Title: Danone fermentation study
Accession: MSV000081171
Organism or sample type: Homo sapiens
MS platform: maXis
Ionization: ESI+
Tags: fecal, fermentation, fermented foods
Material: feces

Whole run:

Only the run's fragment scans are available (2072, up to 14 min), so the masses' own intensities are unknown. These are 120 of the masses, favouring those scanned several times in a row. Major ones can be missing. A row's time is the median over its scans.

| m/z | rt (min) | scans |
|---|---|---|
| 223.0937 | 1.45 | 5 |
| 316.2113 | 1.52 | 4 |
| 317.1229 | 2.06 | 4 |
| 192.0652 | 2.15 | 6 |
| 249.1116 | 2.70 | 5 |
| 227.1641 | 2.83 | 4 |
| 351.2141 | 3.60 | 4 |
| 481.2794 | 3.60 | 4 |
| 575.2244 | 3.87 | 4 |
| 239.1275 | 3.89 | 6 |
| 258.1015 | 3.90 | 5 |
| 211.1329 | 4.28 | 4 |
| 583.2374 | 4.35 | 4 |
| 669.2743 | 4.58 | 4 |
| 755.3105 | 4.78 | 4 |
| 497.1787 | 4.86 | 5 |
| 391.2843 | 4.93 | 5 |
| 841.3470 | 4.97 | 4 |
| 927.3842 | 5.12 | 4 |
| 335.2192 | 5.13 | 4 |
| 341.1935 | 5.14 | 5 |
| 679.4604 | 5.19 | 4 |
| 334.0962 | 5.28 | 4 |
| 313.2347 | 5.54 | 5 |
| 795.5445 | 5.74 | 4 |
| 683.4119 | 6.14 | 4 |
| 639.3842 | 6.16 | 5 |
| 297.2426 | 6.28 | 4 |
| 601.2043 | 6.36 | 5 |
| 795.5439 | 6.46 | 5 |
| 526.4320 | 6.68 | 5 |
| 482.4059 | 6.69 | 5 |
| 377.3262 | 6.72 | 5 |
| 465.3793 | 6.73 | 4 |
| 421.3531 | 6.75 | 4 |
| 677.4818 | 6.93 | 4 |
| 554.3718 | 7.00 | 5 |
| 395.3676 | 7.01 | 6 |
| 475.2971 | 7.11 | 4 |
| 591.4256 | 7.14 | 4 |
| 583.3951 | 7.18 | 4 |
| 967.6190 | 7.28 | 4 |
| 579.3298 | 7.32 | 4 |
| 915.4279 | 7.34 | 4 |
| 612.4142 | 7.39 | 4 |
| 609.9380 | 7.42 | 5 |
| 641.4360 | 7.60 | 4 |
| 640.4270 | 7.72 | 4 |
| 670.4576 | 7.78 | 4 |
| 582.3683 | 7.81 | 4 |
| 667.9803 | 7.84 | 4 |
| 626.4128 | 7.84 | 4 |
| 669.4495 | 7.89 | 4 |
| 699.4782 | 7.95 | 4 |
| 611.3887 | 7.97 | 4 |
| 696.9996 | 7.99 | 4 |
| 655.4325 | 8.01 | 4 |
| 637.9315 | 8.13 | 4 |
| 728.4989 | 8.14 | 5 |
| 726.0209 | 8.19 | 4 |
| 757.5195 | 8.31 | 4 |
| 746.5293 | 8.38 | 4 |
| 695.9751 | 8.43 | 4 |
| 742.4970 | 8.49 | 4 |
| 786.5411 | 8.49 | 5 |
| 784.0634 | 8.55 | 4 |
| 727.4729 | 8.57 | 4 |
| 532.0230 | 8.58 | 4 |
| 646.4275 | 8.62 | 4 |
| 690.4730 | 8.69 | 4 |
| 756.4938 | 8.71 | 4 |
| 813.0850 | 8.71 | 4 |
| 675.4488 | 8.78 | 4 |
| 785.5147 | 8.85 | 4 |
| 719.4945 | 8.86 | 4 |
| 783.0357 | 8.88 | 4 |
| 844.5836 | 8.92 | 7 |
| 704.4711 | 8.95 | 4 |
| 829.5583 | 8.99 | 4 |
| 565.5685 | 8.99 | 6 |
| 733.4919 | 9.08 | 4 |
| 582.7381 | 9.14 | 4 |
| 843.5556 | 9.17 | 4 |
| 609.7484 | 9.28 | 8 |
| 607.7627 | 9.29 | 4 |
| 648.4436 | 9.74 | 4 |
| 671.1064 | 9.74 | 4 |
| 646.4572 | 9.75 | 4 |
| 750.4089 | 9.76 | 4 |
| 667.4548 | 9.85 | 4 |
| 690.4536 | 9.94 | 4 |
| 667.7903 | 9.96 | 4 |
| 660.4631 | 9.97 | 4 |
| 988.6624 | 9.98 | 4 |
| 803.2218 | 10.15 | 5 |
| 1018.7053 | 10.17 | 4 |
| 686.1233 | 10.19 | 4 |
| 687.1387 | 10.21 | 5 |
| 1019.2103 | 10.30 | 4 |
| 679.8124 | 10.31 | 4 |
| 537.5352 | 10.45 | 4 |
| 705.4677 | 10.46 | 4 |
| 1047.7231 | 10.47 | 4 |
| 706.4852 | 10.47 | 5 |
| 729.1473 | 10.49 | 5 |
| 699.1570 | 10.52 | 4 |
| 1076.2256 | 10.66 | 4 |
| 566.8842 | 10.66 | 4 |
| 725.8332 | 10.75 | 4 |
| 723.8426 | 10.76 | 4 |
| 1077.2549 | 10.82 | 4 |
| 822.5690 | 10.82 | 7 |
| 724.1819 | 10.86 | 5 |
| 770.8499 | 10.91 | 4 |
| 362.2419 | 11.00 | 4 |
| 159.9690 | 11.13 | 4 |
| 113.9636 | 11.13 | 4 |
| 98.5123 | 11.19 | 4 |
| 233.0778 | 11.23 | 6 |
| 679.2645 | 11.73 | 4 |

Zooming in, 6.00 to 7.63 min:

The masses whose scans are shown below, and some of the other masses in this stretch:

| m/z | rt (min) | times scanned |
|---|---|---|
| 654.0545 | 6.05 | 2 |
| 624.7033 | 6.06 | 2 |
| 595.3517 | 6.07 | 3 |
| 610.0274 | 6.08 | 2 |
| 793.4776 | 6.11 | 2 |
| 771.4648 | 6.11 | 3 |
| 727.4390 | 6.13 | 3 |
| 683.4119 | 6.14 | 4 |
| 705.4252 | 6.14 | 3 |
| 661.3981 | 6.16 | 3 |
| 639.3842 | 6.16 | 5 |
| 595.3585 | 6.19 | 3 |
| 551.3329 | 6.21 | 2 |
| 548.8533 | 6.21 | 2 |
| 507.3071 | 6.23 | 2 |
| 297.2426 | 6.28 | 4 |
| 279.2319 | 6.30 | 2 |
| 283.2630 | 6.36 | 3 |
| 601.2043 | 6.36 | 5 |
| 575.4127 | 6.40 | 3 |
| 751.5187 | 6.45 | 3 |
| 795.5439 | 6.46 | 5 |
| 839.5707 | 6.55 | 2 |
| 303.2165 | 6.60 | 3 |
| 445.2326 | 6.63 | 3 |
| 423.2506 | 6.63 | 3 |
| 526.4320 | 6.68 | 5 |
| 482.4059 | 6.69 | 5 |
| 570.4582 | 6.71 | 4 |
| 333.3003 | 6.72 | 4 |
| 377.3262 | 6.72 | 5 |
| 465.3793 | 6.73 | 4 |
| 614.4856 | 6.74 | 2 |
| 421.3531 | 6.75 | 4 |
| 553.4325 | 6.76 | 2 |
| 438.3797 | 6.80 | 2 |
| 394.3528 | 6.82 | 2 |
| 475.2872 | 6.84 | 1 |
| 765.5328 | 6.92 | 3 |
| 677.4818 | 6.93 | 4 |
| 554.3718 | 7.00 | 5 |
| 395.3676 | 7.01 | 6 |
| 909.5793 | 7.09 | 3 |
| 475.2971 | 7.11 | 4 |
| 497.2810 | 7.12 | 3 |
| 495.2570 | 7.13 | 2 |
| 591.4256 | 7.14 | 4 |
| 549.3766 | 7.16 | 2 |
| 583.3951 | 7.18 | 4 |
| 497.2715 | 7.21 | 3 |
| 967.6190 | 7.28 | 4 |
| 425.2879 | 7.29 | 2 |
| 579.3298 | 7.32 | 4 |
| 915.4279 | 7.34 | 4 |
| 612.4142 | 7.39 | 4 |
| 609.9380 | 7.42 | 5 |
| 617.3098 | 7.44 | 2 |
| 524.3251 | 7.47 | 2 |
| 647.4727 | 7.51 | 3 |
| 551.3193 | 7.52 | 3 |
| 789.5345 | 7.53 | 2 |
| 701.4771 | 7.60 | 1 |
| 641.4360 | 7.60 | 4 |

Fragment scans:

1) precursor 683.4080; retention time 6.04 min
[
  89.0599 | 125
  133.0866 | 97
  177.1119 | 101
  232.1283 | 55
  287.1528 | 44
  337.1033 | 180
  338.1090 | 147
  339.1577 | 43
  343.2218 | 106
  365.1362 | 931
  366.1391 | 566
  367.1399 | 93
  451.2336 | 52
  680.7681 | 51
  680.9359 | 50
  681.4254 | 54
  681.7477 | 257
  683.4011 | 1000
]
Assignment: By mass alone: 133.0866 C6H13O3+, 89.0599 C4H9O2+.

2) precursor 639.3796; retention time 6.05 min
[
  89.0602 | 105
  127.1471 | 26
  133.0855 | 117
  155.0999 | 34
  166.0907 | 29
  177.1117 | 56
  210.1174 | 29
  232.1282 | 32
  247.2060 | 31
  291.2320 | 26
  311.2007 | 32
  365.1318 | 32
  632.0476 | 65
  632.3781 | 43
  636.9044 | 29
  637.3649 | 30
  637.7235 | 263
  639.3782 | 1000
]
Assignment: By mass alone: 127.1471 C9H19+, 89.0602 C4H9O2+.

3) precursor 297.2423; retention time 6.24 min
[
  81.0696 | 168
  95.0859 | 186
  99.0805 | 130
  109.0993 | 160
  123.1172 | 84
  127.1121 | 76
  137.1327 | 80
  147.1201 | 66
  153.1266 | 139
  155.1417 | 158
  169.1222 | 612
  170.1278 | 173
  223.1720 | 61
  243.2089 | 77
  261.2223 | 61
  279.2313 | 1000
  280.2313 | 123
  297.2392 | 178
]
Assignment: Assigned ions: 279.2313 C18H31O2+, 169.1222 C10H17O2+, 95.0859 C7H11+. The ion is C18H33O3+. Confidence 1.00.

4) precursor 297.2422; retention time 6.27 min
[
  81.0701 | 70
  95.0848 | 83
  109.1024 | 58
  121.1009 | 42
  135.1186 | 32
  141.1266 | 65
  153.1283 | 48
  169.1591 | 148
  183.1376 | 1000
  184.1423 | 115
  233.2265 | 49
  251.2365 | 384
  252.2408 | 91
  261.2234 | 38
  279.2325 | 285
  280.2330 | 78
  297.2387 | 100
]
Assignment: The ion is C18H33O3+. Confidence 0.99.

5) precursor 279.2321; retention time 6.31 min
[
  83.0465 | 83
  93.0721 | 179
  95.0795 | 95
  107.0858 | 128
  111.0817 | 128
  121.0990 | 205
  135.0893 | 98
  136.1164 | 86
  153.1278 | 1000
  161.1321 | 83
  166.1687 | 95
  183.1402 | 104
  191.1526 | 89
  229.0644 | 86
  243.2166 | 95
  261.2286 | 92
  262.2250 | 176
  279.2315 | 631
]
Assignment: Peaks explained: 161.1321 C12H17+, 153.1278 C10H17O+, 107.0858 C8H11+. The ion is C18H31O2+. Confidence 0.94.
Possible structures for C18H30O2 [M+H]+ (probability): 0.07 CC(=O)CCC=C(C)CCC=C(C)C1CCC(C)(C)O1 | 0.04 6,10,14-trimethylpentadeca-5,9-diene-2,13-dione, CC(=O)CCC=C(C)CCC=C(C)CCC(=O)C(C)C | 0.04 Hedaol A, CC(C)=CC(=O)C=C(C)CCCC(C)=CCCC(C)O | 0.85 something else

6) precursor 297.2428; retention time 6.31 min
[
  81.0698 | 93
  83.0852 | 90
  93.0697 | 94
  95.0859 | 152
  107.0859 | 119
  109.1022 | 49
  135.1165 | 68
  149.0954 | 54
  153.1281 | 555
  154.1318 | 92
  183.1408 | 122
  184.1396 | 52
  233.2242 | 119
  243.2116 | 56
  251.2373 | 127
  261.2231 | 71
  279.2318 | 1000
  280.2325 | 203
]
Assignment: The ion is C18H33O3+. Confidence 1.00.

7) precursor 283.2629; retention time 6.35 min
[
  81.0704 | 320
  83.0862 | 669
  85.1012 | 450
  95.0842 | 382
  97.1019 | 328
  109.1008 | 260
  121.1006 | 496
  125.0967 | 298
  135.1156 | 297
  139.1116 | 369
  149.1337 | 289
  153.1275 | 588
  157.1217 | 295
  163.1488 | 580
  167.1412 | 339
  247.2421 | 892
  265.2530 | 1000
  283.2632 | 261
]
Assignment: Fragment formulas: 265.2530 C18H33O+, 247.2421 C18H31+, 153.1275 C10H17O+, 83.0862 C6H11+. The ion is C18H35O2+. Confidence 1.00.

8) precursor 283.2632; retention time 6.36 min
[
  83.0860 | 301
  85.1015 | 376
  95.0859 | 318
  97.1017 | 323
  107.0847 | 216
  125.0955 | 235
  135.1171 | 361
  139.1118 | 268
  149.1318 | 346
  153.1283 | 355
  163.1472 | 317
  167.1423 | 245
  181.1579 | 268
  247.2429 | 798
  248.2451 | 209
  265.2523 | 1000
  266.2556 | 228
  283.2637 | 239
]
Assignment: Assigned ions: 265.2523 C18H33O+, 247.2429 C18H31+. The ion is C18H35O2+. Confidence 1.00.

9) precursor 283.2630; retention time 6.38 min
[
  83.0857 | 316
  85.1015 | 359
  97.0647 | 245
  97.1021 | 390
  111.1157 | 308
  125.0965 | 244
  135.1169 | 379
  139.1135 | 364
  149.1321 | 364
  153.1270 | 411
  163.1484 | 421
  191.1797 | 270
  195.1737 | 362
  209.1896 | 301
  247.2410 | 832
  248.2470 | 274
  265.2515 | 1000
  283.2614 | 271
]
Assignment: Assigned product ions: 265.2515 C18H33O+, 247.2410 C18H31+, 153.1270 C10H17O+. The ion is C18H35O2+. Confidence 1.00.

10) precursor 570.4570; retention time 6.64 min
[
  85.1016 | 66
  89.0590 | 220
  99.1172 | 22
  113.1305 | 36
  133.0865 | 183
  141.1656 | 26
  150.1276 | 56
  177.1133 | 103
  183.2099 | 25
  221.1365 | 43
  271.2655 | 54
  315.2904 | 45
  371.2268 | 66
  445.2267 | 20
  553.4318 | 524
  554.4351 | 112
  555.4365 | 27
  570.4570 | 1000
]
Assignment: Fragment formulas: 553.4318 C29H61O9+, 371.2268 C16H35O9+, 133.0865 C6H13O3+, 89.0590 C4H9O2+. Likely formula C29H60O9 ([M+NH4]+, ion C29H64NO9+). Confidence 0.95.
Possible structures for C29H60O9 [M+NH4]+ (probability): 0.33 CCCCCCCCCCCCCOCCOCCOCCOCCOCCOCCOCCOCCO | 0.07 CC(C)CCCCCCCCCCOCCOCCOCCOCCOCCOCCOCCOCCO | 0.60 something else

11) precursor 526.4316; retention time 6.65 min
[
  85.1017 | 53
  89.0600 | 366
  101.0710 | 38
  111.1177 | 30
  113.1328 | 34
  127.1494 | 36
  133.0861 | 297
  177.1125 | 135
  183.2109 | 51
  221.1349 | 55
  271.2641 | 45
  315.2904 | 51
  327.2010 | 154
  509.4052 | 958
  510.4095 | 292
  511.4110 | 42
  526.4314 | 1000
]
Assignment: Peaks explained: 509.4052 C27H57O8+, 327.2010 C14H31O8+, 183.2109 C13H27+, 85.1017 C6H13+. Likely formula C27H56O8 ([M+NH4]+, ion C27H60NO8+). Confidence 0.92.
Possible structures for C27H56O8 [M+NH4]+ (probability): 0.23 CCCCCCCCCCCCCOCCOCCOCCOCCOCCOCCOCCO | 0.16 CC(C)CCCCCCCCCCOCCOCCOCCOCCOCCOCCOCCO | 0.61 something else

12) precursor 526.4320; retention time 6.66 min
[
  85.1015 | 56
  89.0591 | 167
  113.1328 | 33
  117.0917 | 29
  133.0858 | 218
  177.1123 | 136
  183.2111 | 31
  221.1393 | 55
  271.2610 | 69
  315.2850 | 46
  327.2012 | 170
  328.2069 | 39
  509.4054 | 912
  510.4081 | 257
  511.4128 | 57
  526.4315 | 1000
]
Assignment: Peaks explained: 509.4054 C27H57O8+, 327.2012 C14H31O8+, 85.1015 C6H13+. Likely formula C27H56O8 ([M+NH4]+, ion C27H60NO8+). Confidence 0.92.
Possible structures for C27H56O8 [M+NH4]+ (probability): 0.23 CCCCCCCCCCCCCOCCOCCOCCOCCOCCOCCOCCO | 0.16 CC(C)CCCCCCCCCCOCCOCCOCCOCCOCCOCCOCCO | 0.61 something else

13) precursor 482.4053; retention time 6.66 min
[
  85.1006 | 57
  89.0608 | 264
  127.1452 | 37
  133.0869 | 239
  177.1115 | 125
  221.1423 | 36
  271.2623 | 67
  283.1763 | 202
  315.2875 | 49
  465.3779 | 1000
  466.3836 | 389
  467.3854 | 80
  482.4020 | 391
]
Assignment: The ion is C25H56NO7+. Another ion of the same compound would help confirm this. Confidence 0.91.

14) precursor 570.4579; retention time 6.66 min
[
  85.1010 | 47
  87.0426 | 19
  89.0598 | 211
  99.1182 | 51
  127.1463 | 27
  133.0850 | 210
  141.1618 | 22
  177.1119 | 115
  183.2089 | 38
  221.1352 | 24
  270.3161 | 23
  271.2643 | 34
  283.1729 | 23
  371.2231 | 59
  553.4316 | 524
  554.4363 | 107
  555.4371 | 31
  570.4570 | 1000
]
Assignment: Likely formula C29H60O9 ([M+NH4]+, ion C29H64NO9+). Confidence 0.96.
Possible structures for C29H60O9 [M+NH4]+ (probability): 0.33 CCCCCCCCCCCCCOCCOCCOCCOCCOCCOCCOCCOCCO | 0.07 CC(C)CCCCCCCCCCOCCOCCOCCOCCOCCOCCOCCOCCO | 0.60 something else

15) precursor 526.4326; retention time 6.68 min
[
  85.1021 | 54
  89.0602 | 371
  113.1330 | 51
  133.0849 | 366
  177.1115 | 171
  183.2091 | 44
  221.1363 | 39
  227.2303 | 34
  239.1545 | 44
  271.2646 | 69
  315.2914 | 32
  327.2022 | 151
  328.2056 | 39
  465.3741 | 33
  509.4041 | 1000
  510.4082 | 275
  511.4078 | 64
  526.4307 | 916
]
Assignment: Assigned ions: 509.4041 C27H57O8+, 327.2022 C14H31O8+, 113.1330 C8H17+. Likely formula C27H56O8 ([M+NH4]+, ion C27H60NO8+). Confidence 0.92.
Possible structures for C27H56O8 [M+NH4]+ (probability): 0.23 CCCCCCCCCCCCCOCCOCCOCCOCCOCCOCCOCCO | 0.16 CC(C)CCCCCCCCCCOCCOCCOCCOCCOCCOCCOCCO | 0.61 something else

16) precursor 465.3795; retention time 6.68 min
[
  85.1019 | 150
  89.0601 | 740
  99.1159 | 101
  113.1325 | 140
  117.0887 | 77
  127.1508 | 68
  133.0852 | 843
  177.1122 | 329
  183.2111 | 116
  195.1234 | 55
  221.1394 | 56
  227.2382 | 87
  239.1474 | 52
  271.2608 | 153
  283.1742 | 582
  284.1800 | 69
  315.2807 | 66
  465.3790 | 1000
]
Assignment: Peaks explained: 283.1742 C12H27O7+, 113.1325 C8H17+, 85.1019 C6H13+. Likely formula C25H52O7 ([M+H]+, ion C25H53O7+). Confidence 0.97.
Possible structures for C25H52O7 [M+H]+ (probability): 0.34 CCCCCCCCCCCCCOCCOCCOCCOCCOCCOCCO | 0.13 CC(C)CCCCCCCCCCOCCOCCOCCOCCOCCOCCO | 0.53 something else

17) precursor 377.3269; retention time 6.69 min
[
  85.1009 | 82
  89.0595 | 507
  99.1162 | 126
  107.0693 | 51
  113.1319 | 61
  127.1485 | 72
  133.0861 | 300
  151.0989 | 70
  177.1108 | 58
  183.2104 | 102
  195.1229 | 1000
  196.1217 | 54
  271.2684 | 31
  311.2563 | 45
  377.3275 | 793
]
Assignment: Likely formula C21H44O5 ([M+H]+, ion C21H45O5+). Confidence 0.96.
Possible structures for C21H44O5 [M+H]+ (probability): 0.43 2-[2-[2-(2-tridecoxyethoxy)ethoxy]ethoxy]ethanol, CCCCCCCCCCCCCOCCOCCOCCOCCO | 0.05 2-[2-[2-[2-(11-methyldodecoxy)ethoxy]ethoxy]ethoxy]ethanol, CC(C)CCCCCCCCCCOCCOCCOCCOCCO | 0.52 something else

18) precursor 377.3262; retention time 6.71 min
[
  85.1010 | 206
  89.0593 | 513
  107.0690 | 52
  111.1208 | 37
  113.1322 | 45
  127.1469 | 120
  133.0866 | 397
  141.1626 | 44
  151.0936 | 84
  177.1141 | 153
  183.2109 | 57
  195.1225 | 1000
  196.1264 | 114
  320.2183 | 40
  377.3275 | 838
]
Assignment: Fragment formulas: 195.1225 C8H19O5+, 183.2109 C13H27+, 113.1322 C8H17+, 85.1010 C6H13+. Likely formula C21H44O5 ([M+H]+, ion C21H45O5+). Confidence 0.97.
Possible structures for C21H44O5 [M+H]+ (probability): 0.43 2-[2-[2-(2-tridecoxyethoxy)ethoxy]ethoxy]ethanol, CCCCCCCCCCCCCOCCOCCOCCOCCO | 0.05 2-[2-[2-[2-(11-methyldodecoxy)ethoxy]ethoxy]ethoxy]ethanol, CC(C)CCCCCCCCCCOCCOCCOCCOCCO | 0.52 something else

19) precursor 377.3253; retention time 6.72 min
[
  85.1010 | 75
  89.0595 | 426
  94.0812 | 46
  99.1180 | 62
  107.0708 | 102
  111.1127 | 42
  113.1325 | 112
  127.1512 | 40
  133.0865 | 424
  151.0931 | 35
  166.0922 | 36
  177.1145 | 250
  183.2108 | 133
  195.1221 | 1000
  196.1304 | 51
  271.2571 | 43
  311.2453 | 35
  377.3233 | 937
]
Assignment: Assigned ions: 195.1221 C8H19O5+, 183.2108 C13H27+, 113.1325 C8H17+. Likely formula C21H44O5 ([M+H]+, ion C21H45O5+). Confidence 0.96.
Possible structures for C21H44O5 [M+H]+ (probability): 0.43 2-[2-[2-(2-tridecoxyethoxy)ethoxy]ethoxy]ethanol, CCCCCCCCCCCCCOCCOCCOCCOCCO | 0.05 2-[2-[2-[2-(11-methyldodecoxy)ethoxy]ethoxy]ethoxy]ethanol, CC(C)CCCCCCCCCCOCCOCCOCCOCCO | 0.52 something else

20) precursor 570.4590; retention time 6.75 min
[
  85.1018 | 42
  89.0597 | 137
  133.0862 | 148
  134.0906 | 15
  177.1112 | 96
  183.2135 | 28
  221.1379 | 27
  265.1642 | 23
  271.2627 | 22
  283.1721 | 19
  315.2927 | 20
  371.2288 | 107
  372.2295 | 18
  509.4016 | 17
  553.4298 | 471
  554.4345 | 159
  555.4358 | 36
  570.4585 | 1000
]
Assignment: Fragment formulas: 553.4298 C29H61O9+, 371.2288 C16H35O9+, 177.1112 C8H17O4+, 133.0862 C6H13O3+, 89.0597 C4H9O2+, 85.1018 C6H13+. Likely formula C29H60O9 ([M+NH4]+, ion C29H64NO9+). Confidence 0.97.
Possible structures for C29H60O9 [M+NH4]+ (probability): 0.33 CCCCCCCCCCCCCOCCOCCOCCOCCOCCOCCOCCOCCO | 0.07 CC(C)CCCCCCCCCCOCCOCCOCCOCCOCCOCCOCCOCCO | 0.60 something else

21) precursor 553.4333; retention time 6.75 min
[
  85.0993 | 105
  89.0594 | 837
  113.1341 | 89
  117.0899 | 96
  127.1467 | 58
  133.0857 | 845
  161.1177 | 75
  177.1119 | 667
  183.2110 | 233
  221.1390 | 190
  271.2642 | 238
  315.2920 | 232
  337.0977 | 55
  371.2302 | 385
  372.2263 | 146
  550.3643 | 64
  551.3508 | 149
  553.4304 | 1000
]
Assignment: Appears at about the same time as scan 10, and together they fit one molecule, C29H60O9, as [M+NH4]+ there and [M+H]+ here. That would make the ion C29H61O9+.
Possible structures for C29H60O9 [M+H]+ (probability): 0.36 CCCCCCCCCCCCCOCCOCCOCCOCCOCCOCCOCCOCCO | 0.05 CC(C)CCCCCCCCCCOCCOCCOCCOCCOCCOCCOCCOCCO | 0.59 something else

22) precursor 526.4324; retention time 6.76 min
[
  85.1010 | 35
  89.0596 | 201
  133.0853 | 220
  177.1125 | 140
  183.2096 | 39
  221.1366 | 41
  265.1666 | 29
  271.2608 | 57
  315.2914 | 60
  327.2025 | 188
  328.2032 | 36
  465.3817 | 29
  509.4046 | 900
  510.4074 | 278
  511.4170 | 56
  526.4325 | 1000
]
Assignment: Fragment formulas: 509.4046 C27H57O8+, 327.2025 C14H31O8+, 183.2096 C13H27+. Likely formula C27H56O8 ([M+NH4]+, ion C27H60NO8+). Confidence 0.92.
Possible structures for C27H56O8 [M+NH4]+ (probability): 0.23 CCCCCCCCCCCCCOCCOCCOCCOCCOCCOCCOCCO | 0.16 CC(C)CCCCCCCCCCOCCOCCOCCOCCOCCOCCOCCO | 0.61 something else

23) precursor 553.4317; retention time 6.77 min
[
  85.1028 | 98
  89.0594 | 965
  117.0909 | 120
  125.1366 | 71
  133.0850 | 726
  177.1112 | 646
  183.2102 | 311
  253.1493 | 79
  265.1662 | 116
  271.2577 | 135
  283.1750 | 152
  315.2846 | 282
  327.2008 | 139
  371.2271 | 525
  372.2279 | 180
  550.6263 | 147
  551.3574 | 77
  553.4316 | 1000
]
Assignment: Elutes with scan 10, and the two masses fit one molecule, C29H60O9, as [M+NH4]+ there and [M+H]+ here. That would make the ion C29H61O9+.
Possible structures for C29H60O9 [M+H]+ (probability): 0.36 CCCCCCCCCCCCCOCCOCCOCCOCCOCCOCCOCCOCCO | 0.05 CC(C)CCCCCCCCCCOCCOCCOCCOCCOCCOCCOCCOCCO | 0.59 something else

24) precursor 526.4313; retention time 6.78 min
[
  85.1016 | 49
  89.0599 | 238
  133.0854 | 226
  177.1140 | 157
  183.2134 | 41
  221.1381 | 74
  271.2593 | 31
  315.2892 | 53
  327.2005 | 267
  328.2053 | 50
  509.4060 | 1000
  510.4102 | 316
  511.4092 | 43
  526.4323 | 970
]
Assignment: Fragments: 509.4060 C27H57O8+, 327.2005 C14H31O8+. Likely formula C27H56O8 ([M+NH4]+, ion C27H60NO8+). Confidence 0.92.
Possible structures for C27H56O8 [M+NH4]+ (probability): 0.23 CCCCCCCCCCCCCOCCOCCOCCOCCOCCOCCOCCO | 0.16 CC(C)CCCCCCCCCCOCCOCCOCCOCCOCCOCCOCCO | 0.61 something else

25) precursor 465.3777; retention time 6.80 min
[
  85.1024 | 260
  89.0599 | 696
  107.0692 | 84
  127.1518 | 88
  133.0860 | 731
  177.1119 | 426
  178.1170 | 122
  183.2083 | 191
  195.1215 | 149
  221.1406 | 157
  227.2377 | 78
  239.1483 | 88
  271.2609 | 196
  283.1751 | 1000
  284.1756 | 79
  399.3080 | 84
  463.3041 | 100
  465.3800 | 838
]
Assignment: Fragments: 283.1751 C12H27O7+, 239.1483 C10H23O6+, 195.1215 C8H19O5+, 107.0692 C4H11O3+. Likely formula C25H52O7 ([M+H]+, ion C25H53O7+). Confidence 0.96.
Possible structures for C25H52O7 [M+H]+ (probability): 0.34 CCCCCCCCCCCCCOCCOCCOCCOCCOCCOCCO | 0.13 CC(C)CCCCCCCCCCOCCOCCOCCOCCOCCOCCO | 0.53 something else

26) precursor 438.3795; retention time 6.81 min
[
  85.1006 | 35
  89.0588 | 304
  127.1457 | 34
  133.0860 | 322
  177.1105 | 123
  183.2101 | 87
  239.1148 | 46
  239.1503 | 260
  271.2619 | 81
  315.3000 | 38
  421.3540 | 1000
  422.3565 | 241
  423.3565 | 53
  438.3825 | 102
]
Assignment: Assigned product ions: 421.3540 C23H49O6+, 183.2101 C13H27+. Likely formula C23H48O6 ([M+NH4]+, ion C23H52NO6+). Confidence 0.95.
Possible structures for C23H48O6 [M+NH4]+ (probability): 0.37 2-[2-[2-[2-(2-tridecoxyethoxy)ethoxy]ethoxy]ethoxy]ethanol, CCCCCCCCCCCCCOCCOCCOCCOCCOCCO | 0.03 CCCCCCCCCCC(C)COCCOCCOCCOCCOCCO (in silico) | 0.60 something else

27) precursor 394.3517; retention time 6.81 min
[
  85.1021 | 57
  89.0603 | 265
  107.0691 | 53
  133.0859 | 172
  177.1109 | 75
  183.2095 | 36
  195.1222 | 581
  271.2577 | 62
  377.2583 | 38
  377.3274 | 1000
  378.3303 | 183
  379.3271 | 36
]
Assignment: Peaks explained: 377.3274 C21H45O5+, 195.1222 C8H19O5+. Likely formula C21H44O5 ([M+NH4]+, ion C21H48NO5+). Confidence 0.97.
Possible structures for C21H44O5 [M+NH4]+ (probability): 0.24 2-[2-[2-(2-tridecoxyethoxy)ethoxy]ethoxy]ethanol, CCCCCCCCCCCCCOCCOCCOCCOCCO | 0.10 2-[2-[2-[2-(11-methyldodecoxy)ethoxy]ethoxy]ethoxy]ethanol, CC(C)CCCCCCCCCCOCCOCCOCCOCCO | 0.03 CCCCCCCCCC(C)CCOCCOCCOCCOCCO (in silico) | 0.63 something else

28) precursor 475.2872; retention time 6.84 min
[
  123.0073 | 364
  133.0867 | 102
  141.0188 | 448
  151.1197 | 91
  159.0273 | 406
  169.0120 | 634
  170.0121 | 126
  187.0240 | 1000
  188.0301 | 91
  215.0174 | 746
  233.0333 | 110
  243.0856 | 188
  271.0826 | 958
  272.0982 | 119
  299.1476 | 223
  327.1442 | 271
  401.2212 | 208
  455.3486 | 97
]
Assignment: Peaks explained: 215.0174 C8H7O7+, 187.0240 C7H7O6+, 169.0120 C7H5O5+, 141.0188 C6H5O4+. Likely formula C24H42O9 ([M+H]+, ion C24H43O9+). Confidence 0.93. Class: Carboxylic acids and derivatives.
Possible structures for C24H42O9 [M+H]+ (probability): 0.15 CCCCOC(=O)CC(C(=O)OCCCC)C(C(=O)OCCCC)C(O)C(=O)OCCCC (in silico) | 0.85 something else

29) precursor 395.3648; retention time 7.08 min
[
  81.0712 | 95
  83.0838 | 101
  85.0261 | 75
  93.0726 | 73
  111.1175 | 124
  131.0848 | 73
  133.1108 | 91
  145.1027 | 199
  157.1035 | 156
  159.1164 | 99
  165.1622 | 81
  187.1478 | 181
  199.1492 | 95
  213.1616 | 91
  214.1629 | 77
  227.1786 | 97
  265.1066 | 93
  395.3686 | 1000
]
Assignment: The ion is C29H47+. This scan alone may not settle the call.

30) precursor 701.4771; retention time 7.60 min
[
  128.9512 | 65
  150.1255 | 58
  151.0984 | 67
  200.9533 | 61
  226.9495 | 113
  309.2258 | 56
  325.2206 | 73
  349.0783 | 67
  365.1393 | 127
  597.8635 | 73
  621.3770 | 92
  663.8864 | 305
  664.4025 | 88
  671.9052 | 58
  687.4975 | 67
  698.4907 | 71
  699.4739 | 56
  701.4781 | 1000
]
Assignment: Tentative composition C36H70NaO11+. This scan alone may not settle the call.

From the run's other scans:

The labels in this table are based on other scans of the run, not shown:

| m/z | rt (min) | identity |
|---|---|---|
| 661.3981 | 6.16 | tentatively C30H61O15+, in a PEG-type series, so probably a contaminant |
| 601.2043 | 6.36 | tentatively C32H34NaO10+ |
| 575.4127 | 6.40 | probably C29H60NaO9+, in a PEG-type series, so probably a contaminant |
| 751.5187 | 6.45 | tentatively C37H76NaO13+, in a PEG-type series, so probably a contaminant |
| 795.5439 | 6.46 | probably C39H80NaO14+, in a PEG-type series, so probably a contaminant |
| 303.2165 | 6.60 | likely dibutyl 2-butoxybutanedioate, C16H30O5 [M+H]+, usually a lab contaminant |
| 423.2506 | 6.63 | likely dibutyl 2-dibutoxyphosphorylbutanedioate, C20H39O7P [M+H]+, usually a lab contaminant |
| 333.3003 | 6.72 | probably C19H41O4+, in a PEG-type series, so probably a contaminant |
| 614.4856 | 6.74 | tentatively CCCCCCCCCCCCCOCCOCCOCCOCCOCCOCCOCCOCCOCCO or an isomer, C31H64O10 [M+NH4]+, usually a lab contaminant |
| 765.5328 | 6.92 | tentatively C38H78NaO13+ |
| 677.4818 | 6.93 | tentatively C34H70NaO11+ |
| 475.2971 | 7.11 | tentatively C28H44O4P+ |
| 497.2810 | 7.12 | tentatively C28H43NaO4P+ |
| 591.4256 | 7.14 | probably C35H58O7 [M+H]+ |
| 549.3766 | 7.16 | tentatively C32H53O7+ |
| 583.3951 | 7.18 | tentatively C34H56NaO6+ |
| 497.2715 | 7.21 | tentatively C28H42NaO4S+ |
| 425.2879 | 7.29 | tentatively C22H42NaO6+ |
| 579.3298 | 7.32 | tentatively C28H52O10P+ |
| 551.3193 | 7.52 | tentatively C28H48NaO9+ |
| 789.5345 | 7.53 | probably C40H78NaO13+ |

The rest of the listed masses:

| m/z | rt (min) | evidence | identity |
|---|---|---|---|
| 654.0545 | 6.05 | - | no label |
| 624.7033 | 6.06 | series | likely a PEG-type polymer or detergent, in a series with steps of C2H4O |
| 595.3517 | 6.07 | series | likely a PEG-type polymer or detergent, in a series with steps of C2H4O |
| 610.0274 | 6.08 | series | likely a PEG-type polymer or detergent, in a series with steps of C2H4O |
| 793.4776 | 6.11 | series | likely a PEG-type polymer or detergent, in a series with steps of C2H4O |
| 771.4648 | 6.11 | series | likely a PEG-type polymer or detergent, in a series with steps of C2H4O |
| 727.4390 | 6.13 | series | likely a PEG-type polymer or detergent, in a series with steps of C2H4O |
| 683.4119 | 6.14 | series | likely a PEG-type polymer or detergent, in a series with steps of C2H4O |
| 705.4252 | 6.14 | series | likely a PEG-type polymer or detergent, in a series with steps of C2H4O |
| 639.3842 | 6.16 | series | likely a PEG-type polymer or detergent, in a series with steps of C2H4O |
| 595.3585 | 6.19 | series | likely a PEG-type polymer or detergent, in a series with steps of C2H4O |
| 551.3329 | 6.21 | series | likely a PEG-type polymer or detergent, in a series with steps of C2H4O |
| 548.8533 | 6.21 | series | likely a PEG-type polymer or detergent, in a series with steps of C2H4O |
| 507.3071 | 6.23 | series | likely a PEG-type polymer or detergent, in a series with steps of C2H4O |
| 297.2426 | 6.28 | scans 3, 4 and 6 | C18H33O3+ |
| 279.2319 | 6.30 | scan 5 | C18H31O2+ |
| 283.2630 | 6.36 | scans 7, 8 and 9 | C18H35O2+ |
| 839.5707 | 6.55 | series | likely a PEG-type polymer or detergent, in a series with steps of C2H4O |
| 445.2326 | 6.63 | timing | probably [M+Na]+ of the molecule that gives 423.2506 (likely dibutyl 2-dibutoxyphosphorylbutanedioate), usually a lab contaminant |
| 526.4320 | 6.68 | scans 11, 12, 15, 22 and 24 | probably C27H56O8 [M+NH4]+, in a PEG-type series, so probably a contaminant |
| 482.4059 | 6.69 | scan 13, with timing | probably [M+NH4]+ of the molecule that gives 465.3793 (C25H52O7), in a PEG-type series, so probably a contaminant |
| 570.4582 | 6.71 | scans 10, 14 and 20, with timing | probably [M+NH4]+ of the molecule that gives 553.4325 (C29H60O9), in a PEG-type series, so probably a contaminant |
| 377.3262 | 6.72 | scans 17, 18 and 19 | probably C21H44O5 [M+H]+, in a PEG-type series, so probably a contaminant |
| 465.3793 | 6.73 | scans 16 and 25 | probably C25H52O7 [M+H]+, in a PEG-type series, so probably a contaminant |
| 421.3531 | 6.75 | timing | probably [M+H]+ of the molecule that gives 438.3797 (C23H48O6), in a PEG-type series, so probably a contaminant |
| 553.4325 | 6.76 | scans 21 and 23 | probably C29H60O9 [M+H]+, in a PEG-type series, so probably a contaminant |
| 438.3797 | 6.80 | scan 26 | probably C23H48O6 [M+NH4]+, in a PEG-type series, so probably a contaminant |
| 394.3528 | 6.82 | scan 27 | probably C21H44O5 [M+NH4]+, in a PEG-type series, so probably a contaminant |
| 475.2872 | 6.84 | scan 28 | probably C24H42O9 [M+H]+ |
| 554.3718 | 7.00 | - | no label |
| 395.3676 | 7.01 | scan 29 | probably C29H47+ |
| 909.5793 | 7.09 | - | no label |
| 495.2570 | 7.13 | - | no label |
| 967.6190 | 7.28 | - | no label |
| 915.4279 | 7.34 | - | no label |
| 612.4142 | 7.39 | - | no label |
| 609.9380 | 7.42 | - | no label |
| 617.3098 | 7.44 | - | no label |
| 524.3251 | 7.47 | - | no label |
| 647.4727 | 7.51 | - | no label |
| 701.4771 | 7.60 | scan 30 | tentatively C36H70NaO11+ |
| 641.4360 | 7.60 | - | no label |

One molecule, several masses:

- At 6.63 min, 2 masses probably come from one molecule, likely dibutyl 2-dibutoxyphosphorylbutanedioate (C20H39O7P), usually a lab contaminant: 423.2506 [M+H]+ and 445.2326 [M+Na]+.
- At 6.73 min, 2 masses probably come from one molecule, C25H52O7, in a PEG-type series, so probably a contaminant: 465.3793 [M+H]+ and 482.4059 [M+NH4]+.
- At 6.76 min, 2 masses probably come from one molecule, C29H60O9, in a PEG-type series, so probably a contaminant: 553.4325 [M+H]+ and 570.4582 [M+NH4]+.
- At 6.80 min, 2 masses probably come from one molecule, C23H48O6, in a PEG-type series, so probably a contaminant: 438.3797 [M+NH4]+ and 421.3531 [M+H]+.